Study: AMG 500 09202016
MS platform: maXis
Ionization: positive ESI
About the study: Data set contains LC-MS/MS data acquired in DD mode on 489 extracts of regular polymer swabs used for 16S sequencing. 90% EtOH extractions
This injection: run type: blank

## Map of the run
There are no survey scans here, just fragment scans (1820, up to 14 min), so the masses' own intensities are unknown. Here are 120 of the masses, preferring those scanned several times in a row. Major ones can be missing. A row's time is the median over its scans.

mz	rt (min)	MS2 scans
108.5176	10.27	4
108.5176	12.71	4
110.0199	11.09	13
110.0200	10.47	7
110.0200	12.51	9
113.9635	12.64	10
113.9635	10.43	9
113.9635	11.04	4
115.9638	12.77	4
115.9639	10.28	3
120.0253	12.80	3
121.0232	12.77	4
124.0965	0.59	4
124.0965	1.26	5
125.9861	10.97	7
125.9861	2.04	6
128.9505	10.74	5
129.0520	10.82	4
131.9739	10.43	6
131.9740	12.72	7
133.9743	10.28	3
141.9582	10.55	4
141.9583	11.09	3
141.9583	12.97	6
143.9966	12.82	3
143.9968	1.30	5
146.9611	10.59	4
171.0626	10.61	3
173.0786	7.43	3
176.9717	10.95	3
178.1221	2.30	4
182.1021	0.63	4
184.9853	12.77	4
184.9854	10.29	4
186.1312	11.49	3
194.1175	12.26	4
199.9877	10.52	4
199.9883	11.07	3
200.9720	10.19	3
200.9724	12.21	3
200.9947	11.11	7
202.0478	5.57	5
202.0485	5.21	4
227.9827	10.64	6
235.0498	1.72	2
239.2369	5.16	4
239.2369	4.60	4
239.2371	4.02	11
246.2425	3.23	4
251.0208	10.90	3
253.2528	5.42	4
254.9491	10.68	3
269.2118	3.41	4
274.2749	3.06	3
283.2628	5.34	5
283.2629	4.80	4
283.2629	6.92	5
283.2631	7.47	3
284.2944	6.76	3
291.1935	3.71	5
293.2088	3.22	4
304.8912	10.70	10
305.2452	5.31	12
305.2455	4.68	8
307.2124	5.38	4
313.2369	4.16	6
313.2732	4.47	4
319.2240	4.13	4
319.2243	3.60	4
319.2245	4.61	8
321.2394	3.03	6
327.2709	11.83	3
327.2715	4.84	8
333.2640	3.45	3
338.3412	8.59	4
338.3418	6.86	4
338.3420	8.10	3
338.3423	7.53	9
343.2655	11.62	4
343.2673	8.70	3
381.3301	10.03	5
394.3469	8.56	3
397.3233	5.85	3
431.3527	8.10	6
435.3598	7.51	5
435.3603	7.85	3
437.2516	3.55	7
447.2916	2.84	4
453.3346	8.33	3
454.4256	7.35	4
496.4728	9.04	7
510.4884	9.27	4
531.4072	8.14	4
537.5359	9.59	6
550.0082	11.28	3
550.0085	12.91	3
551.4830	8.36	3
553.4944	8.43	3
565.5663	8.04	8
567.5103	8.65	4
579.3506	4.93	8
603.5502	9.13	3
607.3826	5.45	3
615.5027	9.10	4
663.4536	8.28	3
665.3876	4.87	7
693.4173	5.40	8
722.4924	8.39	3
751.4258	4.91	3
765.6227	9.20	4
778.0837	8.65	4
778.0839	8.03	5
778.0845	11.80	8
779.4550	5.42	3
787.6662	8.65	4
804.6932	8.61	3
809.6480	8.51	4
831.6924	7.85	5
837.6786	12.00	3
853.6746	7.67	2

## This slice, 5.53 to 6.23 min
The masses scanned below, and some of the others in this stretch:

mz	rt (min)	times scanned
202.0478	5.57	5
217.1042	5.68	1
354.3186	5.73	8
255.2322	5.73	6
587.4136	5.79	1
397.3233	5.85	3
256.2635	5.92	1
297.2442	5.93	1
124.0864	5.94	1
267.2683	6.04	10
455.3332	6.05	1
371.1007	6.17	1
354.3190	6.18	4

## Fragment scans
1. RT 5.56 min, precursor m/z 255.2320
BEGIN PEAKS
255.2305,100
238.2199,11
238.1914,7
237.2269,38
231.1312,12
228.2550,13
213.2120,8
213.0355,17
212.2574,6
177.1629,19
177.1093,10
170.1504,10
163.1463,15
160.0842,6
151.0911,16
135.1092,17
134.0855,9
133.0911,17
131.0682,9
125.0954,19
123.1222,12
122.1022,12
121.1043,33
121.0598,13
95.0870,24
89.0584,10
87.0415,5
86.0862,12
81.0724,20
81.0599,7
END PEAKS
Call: Tentative composition C16H31O2+. Some main peaks are unassigned, so the spectrum may be mixed.

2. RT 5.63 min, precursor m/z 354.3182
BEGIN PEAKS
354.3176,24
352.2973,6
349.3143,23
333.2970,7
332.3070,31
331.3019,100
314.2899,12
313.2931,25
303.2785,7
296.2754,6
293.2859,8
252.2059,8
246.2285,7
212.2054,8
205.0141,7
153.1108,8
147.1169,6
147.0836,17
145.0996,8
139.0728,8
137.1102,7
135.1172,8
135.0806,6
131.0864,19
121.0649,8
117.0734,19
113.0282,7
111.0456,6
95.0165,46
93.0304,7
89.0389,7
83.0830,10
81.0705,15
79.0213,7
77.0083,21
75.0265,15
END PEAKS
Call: Low-mass fragments fit 147.1169 C11H15+, 135.1172 C10H15+, 135.0806 C9H11O+, 121.0649 C8H9O+, 89.0389 C7H5+, 81.0705 C6H9+.

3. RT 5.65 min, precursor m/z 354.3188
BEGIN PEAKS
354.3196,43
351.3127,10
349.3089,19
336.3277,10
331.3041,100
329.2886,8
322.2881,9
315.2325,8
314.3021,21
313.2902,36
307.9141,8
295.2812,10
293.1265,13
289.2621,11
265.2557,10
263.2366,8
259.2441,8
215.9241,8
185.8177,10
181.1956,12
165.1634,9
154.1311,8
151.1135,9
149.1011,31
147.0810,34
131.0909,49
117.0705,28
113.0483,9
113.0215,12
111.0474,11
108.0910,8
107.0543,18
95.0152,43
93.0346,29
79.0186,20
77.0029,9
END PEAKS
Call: Low-mass fragments fit 165.1634 C12H21+, 117.0705 C9H9+, 79.0186 C5H3O+.

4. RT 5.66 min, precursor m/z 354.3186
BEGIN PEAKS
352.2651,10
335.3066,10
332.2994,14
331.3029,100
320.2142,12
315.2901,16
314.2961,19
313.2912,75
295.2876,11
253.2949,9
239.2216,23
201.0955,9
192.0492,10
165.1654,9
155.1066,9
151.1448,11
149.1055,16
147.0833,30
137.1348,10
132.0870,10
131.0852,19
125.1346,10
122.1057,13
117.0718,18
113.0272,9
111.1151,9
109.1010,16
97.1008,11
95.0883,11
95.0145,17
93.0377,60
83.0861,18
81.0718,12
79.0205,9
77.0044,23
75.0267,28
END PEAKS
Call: Low-mass fragments fit 131.0852 C10H11+, 109.1010 C8H13+, 97.1008 C7H13+, 83.0861 C6H11+.

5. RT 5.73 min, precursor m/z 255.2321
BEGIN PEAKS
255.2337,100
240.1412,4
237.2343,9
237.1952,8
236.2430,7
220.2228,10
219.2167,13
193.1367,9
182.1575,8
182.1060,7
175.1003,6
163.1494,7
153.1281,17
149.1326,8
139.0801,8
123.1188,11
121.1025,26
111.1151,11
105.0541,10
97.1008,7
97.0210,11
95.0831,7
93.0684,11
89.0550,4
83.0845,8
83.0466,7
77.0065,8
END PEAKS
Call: Low-mass fragments fit 153.1281 C10H17O+, 97.1008 C7H13+, 83.0845 C6H11+.

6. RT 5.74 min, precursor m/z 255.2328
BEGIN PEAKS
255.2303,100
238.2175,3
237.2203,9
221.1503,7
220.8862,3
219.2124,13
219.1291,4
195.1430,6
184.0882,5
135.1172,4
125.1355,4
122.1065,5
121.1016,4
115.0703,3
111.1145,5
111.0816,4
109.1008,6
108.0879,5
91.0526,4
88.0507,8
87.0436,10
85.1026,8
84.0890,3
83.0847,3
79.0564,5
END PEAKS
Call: The ion is C16H31O2+. A better scan would help confirm this.

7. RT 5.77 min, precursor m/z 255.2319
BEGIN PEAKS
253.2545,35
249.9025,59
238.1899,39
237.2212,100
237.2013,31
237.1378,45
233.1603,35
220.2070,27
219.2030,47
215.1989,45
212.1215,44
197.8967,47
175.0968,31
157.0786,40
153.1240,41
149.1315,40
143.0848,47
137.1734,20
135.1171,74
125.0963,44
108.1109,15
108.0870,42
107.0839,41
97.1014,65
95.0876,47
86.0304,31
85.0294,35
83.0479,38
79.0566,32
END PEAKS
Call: Mass differences fit H2O to 237.2212. Candidate ion formulas, none certain: C16H31O2+, score 0.71. If C16H31O2+: peaks explained: 237.2212 C16H29O+, 215.1989 C13H27O2+, 135.1171 C10H15+, 125.0963 C8H13O+, 97.1014 C7H13+.

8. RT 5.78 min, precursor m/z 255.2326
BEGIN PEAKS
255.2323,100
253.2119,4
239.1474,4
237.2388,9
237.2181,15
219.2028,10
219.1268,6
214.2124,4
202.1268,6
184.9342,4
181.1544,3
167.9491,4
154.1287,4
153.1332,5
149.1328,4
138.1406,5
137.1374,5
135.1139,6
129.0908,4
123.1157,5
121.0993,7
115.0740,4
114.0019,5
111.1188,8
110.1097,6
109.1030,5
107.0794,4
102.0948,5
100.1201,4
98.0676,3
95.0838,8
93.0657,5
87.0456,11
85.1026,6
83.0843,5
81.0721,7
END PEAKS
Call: Tentative composition C16H31O2+.

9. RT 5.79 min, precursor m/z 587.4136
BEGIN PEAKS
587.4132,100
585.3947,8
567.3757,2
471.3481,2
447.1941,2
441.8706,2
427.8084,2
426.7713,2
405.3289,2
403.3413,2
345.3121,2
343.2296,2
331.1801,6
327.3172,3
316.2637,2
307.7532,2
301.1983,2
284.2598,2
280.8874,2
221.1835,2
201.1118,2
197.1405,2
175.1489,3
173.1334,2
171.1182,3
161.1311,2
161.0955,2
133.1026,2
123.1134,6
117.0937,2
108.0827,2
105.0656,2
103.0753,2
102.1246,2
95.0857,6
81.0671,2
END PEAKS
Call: The ion is C30H60NaO9+. Another ion of the same compound would help confirm this.

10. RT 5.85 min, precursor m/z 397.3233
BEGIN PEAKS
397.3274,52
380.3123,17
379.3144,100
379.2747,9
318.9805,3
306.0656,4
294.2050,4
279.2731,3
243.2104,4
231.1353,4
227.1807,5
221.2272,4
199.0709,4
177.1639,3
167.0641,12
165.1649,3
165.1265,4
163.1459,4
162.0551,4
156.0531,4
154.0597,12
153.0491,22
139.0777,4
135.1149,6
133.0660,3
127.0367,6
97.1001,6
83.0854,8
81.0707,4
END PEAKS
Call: Low-mass fragments fit 97.1001 C7H13+, 83.0854 C6H11+. Candidate ion formulas, none certain: C24H46O2P+, score 0.13.

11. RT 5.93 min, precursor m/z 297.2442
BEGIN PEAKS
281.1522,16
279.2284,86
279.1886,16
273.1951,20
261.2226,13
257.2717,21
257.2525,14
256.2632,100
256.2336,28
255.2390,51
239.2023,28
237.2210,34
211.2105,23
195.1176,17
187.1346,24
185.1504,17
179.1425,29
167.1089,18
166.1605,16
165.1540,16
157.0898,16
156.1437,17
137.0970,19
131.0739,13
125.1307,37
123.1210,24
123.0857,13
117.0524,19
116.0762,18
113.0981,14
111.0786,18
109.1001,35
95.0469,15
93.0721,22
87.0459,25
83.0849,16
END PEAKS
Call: Mass differences fit 2 H2O to 261.2226. Low-mass fragments fit 83.0849 C6H11+.

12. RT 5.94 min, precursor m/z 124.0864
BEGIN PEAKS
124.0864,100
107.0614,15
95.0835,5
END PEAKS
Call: The ion is C6H10N3+. A better scan would help confirm this.

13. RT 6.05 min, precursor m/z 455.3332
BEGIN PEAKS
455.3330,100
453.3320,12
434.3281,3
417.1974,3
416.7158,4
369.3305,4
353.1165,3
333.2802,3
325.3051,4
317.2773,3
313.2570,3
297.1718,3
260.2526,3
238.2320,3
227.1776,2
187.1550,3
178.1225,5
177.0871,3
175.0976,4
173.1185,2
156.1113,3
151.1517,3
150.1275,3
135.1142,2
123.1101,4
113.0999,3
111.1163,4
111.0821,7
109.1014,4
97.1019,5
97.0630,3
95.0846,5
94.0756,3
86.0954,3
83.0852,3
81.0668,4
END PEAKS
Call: Mass differences fit C3H2O3 to 369.3305. Low-mass fragments fit 150.1275 C10H16N+, 111.1163 C8H15+, 109.1014 C8H13+, 97.1019 C7H13+, 86.0954 C5H12N+, 83.0852 C6H11+. Often a marker: 86.0954 (leucine or isoleucine immonium); isomers are possible.

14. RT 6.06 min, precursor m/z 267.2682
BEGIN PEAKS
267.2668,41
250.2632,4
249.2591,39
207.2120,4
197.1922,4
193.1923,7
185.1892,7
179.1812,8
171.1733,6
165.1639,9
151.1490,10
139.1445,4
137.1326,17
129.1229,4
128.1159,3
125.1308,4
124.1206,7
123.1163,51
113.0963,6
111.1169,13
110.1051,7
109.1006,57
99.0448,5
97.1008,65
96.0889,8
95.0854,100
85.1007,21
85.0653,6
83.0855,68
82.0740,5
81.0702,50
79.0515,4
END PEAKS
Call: The ion is C18H35O+.
Fragment ions: 81.0702 C6H9+; 83.0855 C6H11+; 85.0653 C5H9O+; 85.1007 C6H13+; 95.0854 C7H11+; 97.1008 C7H13+; 109.1006 C8H13+; 111.1169 C8H15+; 113.0963 C7H13O+; 123.1163 C9H15+; 137.1326 C10H17+; 151.1490 C11H19+; 165.1639 C12H21+; 171.1733 C11H23O+ loss of C7H12; 185.1892 C12H25O+ loss of C6H10; 267.2668 C18H35O+ precursor

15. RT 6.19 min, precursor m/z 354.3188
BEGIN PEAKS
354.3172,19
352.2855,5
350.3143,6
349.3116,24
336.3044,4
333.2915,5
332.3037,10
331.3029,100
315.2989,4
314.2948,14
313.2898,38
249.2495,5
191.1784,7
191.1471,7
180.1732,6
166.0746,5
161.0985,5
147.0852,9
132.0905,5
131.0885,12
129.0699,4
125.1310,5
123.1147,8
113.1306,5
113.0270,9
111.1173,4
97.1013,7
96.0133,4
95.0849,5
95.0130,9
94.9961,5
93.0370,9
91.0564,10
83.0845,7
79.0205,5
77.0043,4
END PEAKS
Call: Low-mass fragments fit 97.1013 C7H13+, 95.0130 C5H3O2+, 83.0845 C6H11+.

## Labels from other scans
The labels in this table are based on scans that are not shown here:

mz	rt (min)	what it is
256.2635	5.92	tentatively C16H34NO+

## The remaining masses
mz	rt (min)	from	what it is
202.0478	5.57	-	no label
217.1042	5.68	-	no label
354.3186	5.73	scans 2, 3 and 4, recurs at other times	no label (perhaps background, or a peak's tail)
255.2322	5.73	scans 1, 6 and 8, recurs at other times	tentatively C16H31O2+ (the spectrum may be mixed) (perhaps background, or a peak's tail)
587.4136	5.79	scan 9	probably C30H60NaO9+
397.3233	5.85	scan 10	no label
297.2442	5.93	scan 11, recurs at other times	no label (perhaps background, or a peak's tail)
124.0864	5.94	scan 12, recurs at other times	probably C6H10N3+ (perhaps background, or a peak's tail)
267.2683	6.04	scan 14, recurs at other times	C18H35O+ (perhaps background, or a peak's tail)
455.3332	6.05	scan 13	no label
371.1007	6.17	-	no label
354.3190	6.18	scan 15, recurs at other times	no label (perhaps background, or a peak's tail)